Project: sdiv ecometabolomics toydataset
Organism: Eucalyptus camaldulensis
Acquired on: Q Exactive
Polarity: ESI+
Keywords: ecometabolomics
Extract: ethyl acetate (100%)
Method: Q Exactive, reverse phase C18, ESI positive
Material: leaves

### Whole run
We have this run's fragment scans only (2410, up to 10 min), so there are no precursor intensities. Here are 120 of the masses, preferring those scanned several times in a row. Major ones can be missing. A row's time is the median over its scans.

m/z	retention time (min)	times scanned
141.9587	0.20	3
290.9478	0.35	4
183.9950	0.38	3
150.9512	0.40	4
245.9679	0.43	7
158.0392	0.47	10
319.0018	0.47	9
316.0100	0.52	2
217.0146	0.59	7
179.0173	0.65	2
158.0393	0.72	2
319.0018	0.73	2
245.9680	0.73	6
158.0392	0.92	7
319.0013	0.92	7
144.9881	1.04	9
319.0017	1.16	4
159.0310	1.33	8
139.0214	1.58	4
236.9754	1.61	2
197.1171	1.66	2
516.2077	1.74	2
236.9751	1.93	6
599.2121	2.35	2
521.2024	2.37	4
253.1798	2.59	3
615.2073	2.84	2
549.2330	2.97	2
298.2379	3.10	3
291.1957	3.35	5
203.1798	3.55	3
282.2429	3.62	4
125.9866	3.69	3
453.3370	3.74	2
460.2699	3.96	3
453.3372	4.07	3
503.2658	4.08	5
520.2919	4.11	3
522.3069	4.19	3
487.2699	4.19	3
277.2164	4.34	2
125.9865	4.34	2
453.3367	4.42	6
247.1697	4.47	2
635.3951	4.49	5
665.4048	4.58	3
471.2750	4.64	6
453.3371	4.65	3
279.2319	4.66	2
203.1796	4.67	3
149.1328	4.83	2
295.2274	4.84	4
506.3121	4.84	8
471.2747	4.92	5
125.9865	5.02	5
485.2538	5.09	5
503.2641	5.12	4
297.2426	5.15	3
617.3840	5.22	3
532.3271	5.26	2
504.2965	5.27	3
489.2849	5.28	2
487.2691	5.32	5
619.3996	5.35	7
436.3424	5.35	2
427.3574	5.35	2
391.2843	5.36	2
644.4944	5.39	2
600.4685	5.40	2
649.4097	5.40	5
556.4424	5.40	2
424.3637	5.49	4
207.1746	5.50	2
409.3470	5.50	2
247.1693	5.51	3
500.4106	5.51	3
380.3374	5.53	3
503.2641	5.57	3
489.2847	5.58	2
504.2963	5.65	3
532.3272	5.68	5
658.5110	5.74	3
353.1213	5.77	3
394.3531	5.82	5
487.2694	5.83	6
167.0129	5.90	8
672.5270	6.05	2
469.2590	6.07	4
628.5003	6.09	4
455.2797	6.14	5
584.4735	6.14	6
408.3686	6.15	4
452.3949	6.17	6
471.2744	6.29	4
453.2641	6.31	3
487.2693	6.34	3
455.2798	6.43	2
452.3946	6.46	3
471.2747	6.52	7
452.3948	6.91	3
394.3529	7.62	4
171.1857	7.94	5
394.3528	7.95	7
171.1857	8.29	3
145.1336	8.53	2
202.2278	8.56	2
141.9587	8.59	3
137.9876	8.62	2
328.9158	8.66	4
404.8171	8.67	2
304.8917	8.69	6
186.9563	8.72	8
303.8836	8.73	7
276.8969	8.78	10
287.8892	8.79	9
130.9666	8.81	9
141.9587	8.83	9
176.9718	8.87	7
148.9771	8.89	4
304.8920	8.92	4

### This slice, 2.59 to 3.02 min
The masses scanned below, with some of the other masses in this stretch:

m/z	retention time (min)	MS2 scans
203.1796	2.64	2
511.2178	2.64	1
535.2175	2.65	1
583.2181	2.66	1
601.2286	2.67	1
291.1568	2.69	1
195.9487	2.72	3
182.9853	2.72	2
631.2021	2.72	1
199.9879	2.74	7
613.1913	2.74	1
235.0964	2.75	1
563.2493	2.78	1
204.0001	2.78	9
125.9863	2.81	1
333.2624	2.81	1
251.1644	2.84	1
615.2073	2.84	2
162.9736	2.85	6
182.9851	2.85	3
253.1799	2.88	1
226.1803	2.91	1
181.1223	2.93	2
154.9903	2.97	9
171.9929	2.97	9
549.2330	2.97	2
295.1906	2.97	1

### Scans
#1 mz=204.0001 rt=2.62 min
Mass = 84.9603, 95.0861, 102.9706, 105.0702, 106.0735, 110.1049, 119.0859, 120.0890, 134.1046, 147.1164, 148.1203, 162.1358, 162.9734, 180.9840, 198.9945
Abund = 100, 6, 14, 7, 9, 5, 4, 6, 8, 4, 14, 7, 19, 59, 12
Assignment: Likely inorganic or metal-containing ion.

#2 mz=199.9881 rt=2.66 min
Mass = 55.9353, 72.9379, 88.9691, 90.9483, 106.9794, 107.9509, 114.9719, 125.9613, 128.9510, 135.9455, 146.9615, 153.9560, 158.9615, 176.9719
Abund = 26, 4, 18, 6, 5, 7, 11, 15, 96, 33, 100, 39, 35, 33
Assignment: Likely inorganic or metal-containing ion.

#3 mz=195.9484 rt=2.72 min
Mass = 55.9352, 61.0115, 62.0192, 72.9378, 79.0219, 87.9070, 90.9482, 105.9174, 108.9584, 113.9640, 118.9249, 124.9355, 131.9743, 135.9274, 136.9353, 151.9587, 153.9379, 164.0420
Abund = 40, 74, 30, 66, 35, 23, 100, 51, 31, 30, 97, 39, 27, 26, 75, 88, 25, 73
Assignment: Likely inorganic or metal-containing ion.

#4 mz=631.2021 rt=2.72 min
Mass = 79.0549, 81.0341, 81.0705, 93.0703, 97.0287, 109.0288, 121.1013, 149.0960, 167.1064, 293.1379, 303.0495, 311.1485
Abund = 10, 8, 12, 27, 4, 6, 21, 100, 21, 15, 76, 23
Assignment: Tentatively Cypellogin A, CC(C)(O)C1CC=C(C(=O)OCC2OC(Oc3c(-c4ccc(O)c(O)c4)oc4cc(O)cc(O)c4c3=O)C(O)C(O)C2O)CC1 or a related isomer (C31H34O14, [M+H]+). Class: Flavonoids.
Peaks: 79.0549 C6H7+ | 81.0341 C5H5O+ | 81.0705 C6H9+ | 93.0703 C7H9+ | 97.0287 C5H5O2+ | 109.0288 C6H5O2+ | 121.1013 C9H13+ | 149.0960 C10H13O+ | 167.1064 C10H15O2+ | 293.1379 C16H21O5+ | 303.0495 C15H11O7+ | 311.1485 C16H23O6+
Possible structures for C31H34O14 [M+H]+ (probability): Cypellogin A, CC(C)(O)C1CC=C(C(=O)OCC2OC(Oc3c(-c4ccc(O)c(O)c4)oc4cc(O)cc(O)c4c3=O)C(O)C(O)C2O)CC1 0.27 | CC(C)(O)C1CC=C(C(=O)OCC2OC(Oc3ccc(-c4oc5cc(O)cc(O)c5c(=O)c4O)cc3O)C(O)C(O)C2O)CC1 0.10 | not listed 0.63

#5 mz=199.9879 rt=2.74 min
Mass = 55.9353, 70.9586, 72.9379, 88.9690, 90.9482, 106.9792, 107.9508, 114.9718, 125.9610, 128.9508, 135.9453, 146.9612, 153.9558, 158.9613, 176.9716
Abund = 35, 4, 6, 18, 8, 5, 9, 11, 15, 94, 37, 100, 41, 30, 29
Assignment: Likely inorganic or metal-containing ion.

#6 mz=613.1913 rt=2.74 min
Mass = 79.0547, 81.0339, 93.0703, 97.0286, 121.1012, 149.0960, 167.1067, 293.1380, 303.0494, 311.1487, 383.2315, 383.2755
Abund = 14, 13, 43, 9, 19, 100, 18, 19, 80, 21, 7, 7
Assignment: Appears at about the same time as scan 4, and the two masses fit one molecule, C31H34O14, as [M+H]+ there and [M+H-H2O]+ here. The ion is then C31H33O13+.
Peaks: 79.0547 C6H7+ | 81.0339 C5H5O+ | 93.0703 C7H9+ | 97.0286 C5H5O2+ | 121.1012 C9H13+ | 149.0960 C10H13O+ | 167.1067 C10H15O2+ | 293.1380 C16H21O5+ | 303.0494 C15H11O7+ | 311.1487 C16H23O6+
Possible structures for C31H34O14 [M+H-H2O]+ (probability): Cypellogin A, CC(C)(O)C1CC=C(C(=O)OCC2OC(Oc3c(-c4ccc(O)c(O)c4)oc4cc(O)cc(O)c4c3=O)C(O)C(O)C2O)CC1 0.22 | CC(C)(O)C1CC=C(C(=O)OCC2OC(Oc3ccc(-c4oc5cc(O)cc(O)c5c(=O)c4O)cc3O)C(O)C(O)C2O)CC1 0.11 | not listed 0.67

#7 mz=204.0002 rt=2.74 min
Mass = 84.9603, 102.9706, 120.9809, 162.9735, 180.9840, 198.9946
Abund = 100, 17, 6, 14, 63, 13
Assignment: Likely inorganic or metal-containing ion.

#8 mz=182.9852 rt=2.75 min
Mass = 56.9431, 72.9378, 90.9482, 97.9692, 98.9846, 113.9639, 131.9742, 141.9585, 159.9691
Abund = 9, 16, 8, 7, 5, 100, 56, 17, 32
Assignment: Likely inorganic or metal-containing ion.

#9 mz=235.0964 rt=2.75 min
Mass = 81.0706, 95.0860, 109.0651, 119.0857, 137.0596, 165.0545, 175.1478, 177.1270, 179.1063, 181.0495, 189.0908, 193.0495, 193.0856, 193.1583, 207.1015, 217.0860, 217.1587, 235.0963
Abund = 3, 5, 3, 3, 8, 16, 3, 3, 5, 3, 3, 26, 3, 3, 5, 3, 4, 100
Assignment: Composition C13H15O4+; not identified further.
Peaks: 81.0706 C6H9+ | 95.0860 C7H11+ | 109.0651 C7H9O+ | 119.0857 C9H11+ | 137.0596 C8H9O2+ | 165.0545 C9H9O3+ | 179.1063 C11H15O2+ | 181.0495 C9H9O4+ | 189.0908 C12H13O2+ | 193.0495 C10H9O4+ | 193.0856 C11H13O3+ | 207.1015 C12H15O3+ | 217.0860 C13H13O3+ | 235.0963 precursor
Possible structures for C13H16O5 [M+H-H2O]+ (probability): grandinol, Cc1c(O)c(C=O)c(O)c(C(=O)CC(C)C)c1O 0.20 | not listed 0.80

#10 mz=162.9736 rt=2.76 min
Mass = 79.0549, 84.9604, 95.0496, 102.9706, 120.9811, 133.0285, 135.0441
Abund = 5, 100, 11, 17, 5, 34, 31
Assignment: Reads as calcium adduct ion (CaC3H7O3S+).

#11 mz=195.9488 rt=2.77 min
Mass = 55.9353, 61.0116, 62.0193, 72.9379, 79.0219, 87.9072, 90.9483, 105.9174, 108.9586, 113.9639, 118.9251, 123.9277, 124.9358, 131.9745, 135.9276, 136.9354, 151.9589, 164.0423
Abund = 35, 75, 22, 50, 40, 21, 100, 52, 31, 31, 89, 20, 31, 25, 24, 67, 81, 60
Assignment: Likely inorganic or metal-containing ion.

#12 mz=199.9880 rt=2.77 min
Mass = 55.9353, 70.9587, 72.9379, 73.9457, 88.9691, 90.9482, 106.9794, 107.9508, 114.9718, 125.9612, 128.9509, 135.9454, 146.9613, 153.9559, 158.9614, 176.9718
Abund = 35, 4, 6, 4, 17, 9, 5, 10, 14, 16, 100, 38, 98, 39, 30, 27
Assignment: Likely inorganic or metal-containing ion.

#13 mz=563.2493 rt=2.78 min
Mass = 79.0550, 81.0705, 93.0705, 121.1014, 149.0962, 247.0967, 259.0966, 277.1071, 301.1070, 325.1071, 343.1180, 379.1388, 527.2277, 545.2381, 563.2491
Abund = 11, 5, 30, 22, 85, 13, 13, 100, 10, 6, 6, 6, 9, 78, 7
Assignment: Composition C29H39O11+; not identified further. Class: Benzopyrans.
Peaks: 79.0550 C6H7+ | 81.0705 C6H9+ | 93.0705 C7H9+ | 121.1014 C9H13+ | 149.0962 C10H13O+ | 247.0967 C14H15O4+ | 259.0966 C15H15O4+ | 277.1071 C15H17O5+ | 301.1070 C17H17O5+ | 325.1071 C19H17O5+ | 343.1180 C19H19O6+ | 379.1388 C19H23O8+ | 527.2277 C29H35O9+ | 545.2381 C29H37O10+ | 563.2491 precursor

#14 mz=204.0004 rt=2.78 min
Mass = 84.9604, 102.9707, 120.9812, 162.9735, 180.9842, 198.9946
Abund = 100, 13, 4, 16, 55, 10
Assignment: Likely inorganic or metal-containing ion.

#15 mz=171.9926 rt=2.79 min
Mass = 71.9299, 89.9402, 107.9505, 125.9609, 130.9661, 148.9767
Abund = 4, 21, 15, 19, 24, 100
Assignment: Likely inorganic or metal-containing ion.

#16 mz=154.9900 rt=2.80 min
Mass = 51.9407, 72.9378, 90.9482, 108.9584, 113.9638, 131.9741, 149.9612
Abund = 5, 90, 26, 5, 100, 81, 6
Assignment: Likely inorganic or metal-containing ion.

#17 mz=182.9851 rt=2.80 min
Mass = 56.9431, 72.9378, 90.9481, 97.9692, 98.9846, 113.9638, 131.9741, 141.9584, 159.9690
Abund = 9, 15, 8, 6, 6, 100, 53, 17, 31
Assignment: Likely inorganic or metal-containing ion.

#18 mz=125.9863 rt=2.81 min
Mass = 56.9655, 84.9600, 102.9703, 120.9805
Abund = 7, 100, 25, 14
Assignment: Reads as calcium adduct ion (CaC3H4NO2+).

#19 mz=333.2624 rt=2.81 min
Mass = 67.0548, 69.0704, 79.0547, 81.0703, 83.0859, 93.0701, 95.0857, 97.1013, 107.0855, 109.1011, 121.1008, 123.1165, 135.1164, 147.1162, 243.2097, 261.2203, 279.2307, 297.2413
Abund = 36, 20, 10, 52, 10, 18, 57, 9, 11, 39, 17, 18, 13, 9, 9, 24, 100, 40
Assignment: Ion C18H37O5+, likely [M+H]+ of C18H36O5; structure open. Class: Fatty Acyls.
Peaks: 67.0548 C5H7+ | 69.0704 C5H9+ | 79.0547 C6H7+ | 81.0703 C6H9+ | 83.0859 C6H11+ | 93.0701 C7H9+ | 95.0857 C7H11+ | 97.1013 C7H13+ | 107.0855 C8H11+ | 109.1011 C8H13+ | 121.1008 C9H13+ | 123.1165 C9H15+ | 135.1164 C10H15+ | 147.1162 C11H15+

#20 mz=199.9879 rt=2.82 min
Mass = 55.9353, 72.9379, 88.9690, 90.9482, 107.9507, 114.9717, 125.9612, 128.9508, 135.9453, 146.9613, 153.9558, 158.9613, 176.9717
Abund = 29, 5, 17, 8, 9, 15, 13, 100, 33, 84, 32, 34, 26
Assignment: Likely inorganic or metal-containing ion.

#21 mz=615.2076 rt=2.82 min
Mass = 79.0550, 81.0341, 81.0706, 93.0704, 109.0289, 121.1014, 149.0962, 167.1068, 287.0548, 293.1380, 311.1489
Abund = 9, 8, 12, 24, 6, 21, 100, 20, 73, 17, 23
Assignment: Tentatively CC(C)(O)C1CC=C(C(=O)OCC2OC(Oc3c(-c4ccc(O)cc4)oc4cc(O)cc(O)c4c3=O)C(O)C(O)C2O)CC1 or a related isomer (C31H34O13, [M+H]+). Class: Flavonoids.
Peaks: 79.0550 C6H7+ | 81.0341 C5H5O+ | 81.0706 C6H9+ | 93.0704 C7H9+ | 109.0289 C6H5O2+ | 121.1014 C9H13+ | 149.0962 C10H13O+ | 167.1068 C10H15O2+ | 287.0548 C15H11O6+ | 293.1380 C16H21O5+ | 311.1489 C16H23O6+

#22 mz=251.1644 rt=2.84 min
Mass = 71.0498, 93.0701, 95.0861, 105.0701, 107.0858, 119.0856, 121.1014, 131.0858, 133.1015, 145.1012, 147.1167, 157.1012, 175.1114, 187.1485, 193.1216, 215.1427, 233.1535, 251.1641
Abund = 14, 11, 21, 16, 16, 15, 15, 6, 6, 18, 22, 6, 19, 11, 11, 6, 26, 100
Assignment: Ion C15H23O3+, likely [M+H]+ of C15H22O3; structure open.
Peaks: 71.0498 C4H7O+ | 93.0701 C7H9+ | 95.0861 C7H11+ | 105.0701 C8H9+ | 107.0858 C8H11+ | 119.0856 C9H11+ | 121.1014 C9H13+ | 131.0858 C10H11+ | 133.1015 C10H13+ | 145.1012 C11H13+ | 147.1167 C11H15+ | 157.1012 C12H13+ | 175.1114 C12H15O+ | 187.1485 C14H19+ | 215.1427 C15H19O+ | 233.1535 C15H21O2+ | 251.1641 precursor

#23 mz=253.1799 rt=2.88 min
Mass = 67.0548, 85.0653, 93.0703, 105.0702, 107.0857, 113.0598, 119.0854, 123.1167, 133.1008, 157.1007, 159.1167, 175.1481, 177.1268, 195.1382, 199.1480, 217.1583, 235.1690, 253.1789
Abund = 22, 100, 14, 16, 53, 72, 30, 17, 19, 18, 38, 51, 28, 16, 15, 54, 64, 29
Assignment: Composition C15H25O3+; not identified further.
Peaks: 67.0548 C5H7+ | 85.0653 C5H9O+ | 93.0703 C7H9+ | 105.0702 C8H9+ | 107.0857 C8H11+ | 113.0598 C6H9O2+ | 119.0854 C9H11+ | 123.1167 C9H15+ | 133.1008 C10H13+ | 157.1007 C12H13+ | 159.1167 C12H15+ | 175.1481 C13H19+ | 177.1268 C12H17O+ | 195.1382 C12H19O2+ | 199.1480 C15H19+ | 217.1583 C15H21O+ | 235.1690 C15H23O2+ | 253.1789 precursor
Possible structures for C15H24O3 [M+H]+ (probability): 7-methylidene-10-oxo-4-propan-2-ylundec-5-enoic acid, C=C(C=CC(CCC(=O)O)C(C)C)CCC(C)=O 0.13 | not listed 0.87

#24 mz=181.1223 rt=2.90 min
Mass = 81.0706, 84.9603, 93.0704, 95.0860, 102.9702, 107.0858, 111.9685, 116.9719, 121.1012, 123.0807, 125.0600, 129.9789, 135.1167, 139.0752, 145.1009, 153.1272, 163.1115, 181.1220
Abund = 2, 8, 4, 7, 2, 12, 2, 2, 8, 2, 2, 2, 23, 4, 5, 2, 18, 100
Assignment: Likely Dihydroactinidiolide, CC1(C)CCCC2(C)OC(=O)C=C12 (C11H16O2, [M+H]+). Class: Benzofurans.
Peaks: 81.0706 C6H9+ | 93.0704 C7H9+ | 95.0860 C7H11+ | 107.0858 C8H11+ | 121.1012 C9H13+ | 123.0807 C8H11O+ | 125.0600 C7H9O2+ | 135.1167 C10H15+ | 139.0752 C8H11O2+ | 145.1009 C11H13+ | 153.1272 C10H17O+ | 163.1115 C11H15O+ | 181.1220 precursor
Possible structures for C11H16O2 [M+H]+ (probability): Dihydroactinidiolide, CC1(C)CCCC2(C)OC(=O)C=C12 0.83 | not listed 0.17

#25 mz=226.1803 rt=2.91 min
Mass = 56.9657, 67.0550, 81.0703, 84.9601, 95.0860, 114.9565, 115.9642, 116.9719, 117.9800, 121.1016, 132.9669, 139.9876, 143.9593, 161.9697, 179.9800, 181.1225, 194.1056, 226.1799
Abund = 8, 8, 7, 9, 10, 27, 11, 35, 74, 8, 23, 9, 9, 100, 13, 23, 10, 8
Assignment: Best ion formula, uncertain: C13H24NO2+. A better scan would help confirm this. Some main peaks are unassigned, so the spectrum may be mixed.

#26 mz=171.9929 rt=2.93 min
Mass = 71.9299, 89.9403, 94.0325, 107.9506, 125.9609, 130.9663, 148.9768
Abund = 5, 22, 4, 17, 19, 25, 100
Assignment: Likely inorganic or metal-containing ion.

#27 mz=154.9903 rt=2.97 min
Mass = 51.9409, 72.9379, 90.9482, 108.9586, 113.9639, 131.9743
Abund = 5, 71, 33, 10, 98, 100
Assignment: Likely inorganic or metal-containing ion.

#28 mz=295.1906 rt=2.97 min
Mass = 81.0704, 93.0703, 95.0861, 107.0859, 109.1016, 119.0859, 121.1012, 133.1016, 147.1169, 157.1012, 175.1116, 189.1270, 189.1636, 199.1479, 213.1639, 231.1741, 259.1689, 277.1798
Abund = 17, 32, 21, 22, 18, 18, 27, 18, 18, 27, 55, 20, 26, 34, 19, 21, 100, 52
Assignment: Level 3: related to the [M+H]+ ion of Verrucarol, CC1=CC2OC3CC(O)C(C)(C2(CO)CC1)C31CO1, with +C2H4 (+28.0313 Da). Ion C17H27O4+, neutral C17H26O4. The formula is firmer than the structure.
Peaks: 81.0704 C6H9+ | 93.0703 C7H9+ | 95.0861 C7H11+ | 107.0859 C8H11+ | 109.1016 C8H13+ | 119.0859 C9H11+ | 121.1012 C9H13+ | 133.1016 C10H13+ | 147.1169 C11H15+ | 157.1012 C12H13+ | 175.1116 C12H15O+ | 189.1270 C13H17O+ | 189.1636 C14H21+ | 199.1479 C15H19+ | 213.1639 C16H21+ | 231.1741 C16H23O+ | 259.1689 C17H23O2+ | 277.1798 C17H25O3+

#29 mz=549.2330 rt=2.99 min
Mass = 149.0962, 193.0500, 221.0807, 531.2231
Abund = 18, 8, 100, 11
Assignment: Tentatively CC(C)c1cc(=O)c2c(O)cc(OC3OC(COC(=O)C4=CCC(C(C)(C)O)CC4)C(O)C(O)C3O)cc2o1 or a related isomer (C28H36O11, [M+H]+). Class: Saccharolipids.
Peaks: 149.0962 C10H13O+ | 193.0500 C10H9O4+ | 221.0807 C12H13O4+ | 531.2231 C28H35O10+

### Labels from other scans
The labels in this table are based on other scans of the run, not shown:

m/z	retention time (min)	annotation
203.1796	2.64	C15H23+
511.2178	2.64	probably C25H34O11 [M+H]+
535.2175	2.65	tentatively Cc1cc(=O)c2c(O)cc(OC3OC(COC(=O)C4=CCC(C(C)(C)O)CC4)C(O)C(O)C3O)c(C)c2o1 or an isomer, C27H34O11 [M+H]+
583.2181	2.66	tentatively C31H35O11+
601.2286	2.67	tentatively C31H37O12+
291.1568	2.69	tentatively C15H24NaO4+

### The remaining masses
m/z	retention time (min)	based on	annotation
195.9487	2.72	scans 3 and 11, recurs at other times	probably an inorganic or metal-containing ion (perhaps background, or a peak's tail)
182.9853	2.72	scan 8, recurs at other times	probably an inorganic or metal-containing ion (perhaps background, or a peak's tail)
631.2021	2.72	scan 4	tentatively Cypellogin A or an isomer, C31H34O14 [M+H]+
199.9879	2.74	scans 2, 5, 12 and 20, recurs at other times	probably an inorganic or metal-containing ion (perhaps background, or a peak's tail)
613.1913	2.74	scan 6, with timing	probably [M+H-H2O]+ of the molecule that gives 631.2021 (tentatively Cypellogin A or an isomer)
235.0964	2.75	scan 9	C13H15O4+
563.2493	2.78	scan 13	C29H39O11+
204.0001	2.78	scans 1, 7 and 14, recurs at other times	probably an inorganic or metal-containing ion (perhaps background, or a peak's tail)
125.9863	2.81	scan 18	probably a calcium adduct ion
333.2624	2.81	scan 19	probably C18H36O5 [M+H]+
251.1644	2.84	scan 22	probably C15H22O3 [M+H]+
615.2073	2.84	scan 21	tentatively CC(C)(O)C1CC=C(C(=O)OCC2OC(Oc3c(-c4ccc(O)cc4)oc4cc(O)cc(O)c4c3=O)C(O)C(O)C2O)CC1 or an isomer, C31H34O13 [M+H]+
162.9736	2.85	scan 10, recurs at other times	probably a calcium adduct ion (perhaps background, or a peak's tail)
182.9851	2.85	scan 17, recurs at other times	probably an inorganic or metal-containing ion (perhaps background, or a peak's tail)
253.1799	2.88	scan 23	C15H25O3+
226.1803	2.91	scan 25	tentatively C13H24NO2+ (the spectrum may be mixed)
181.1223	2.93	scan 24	likely Dihydroactinidiolide, C11H16O2 [M+H]+
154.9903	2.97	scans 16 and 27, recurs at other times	probably an inorganic or metal-containing ion (perhaps background, or a peak's tail)
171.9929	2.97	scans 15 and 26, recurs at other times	probably an inorganic or metal-containing ion (perhaps background, or a peak's tail)
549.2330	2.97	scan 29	tentatively CC(C)c1cc(=O)c2c(O)cc(OC3OC(COC(=O)C4=CCC(C(C)(C)O)CC4)C(O)C(O)C3O)cc2o1 or an isomer, C28H36O11 [M+H]+
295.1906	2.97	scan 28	probably C17H26O4 [M+H]+

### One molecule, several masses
- At 2.72 min, 2 masses probably come from one molecule, tentatively Cypellogin A or an isomer (C31H34O14): 631.2021 [M+H]+ and 613.1913 [M+H-H2O]+.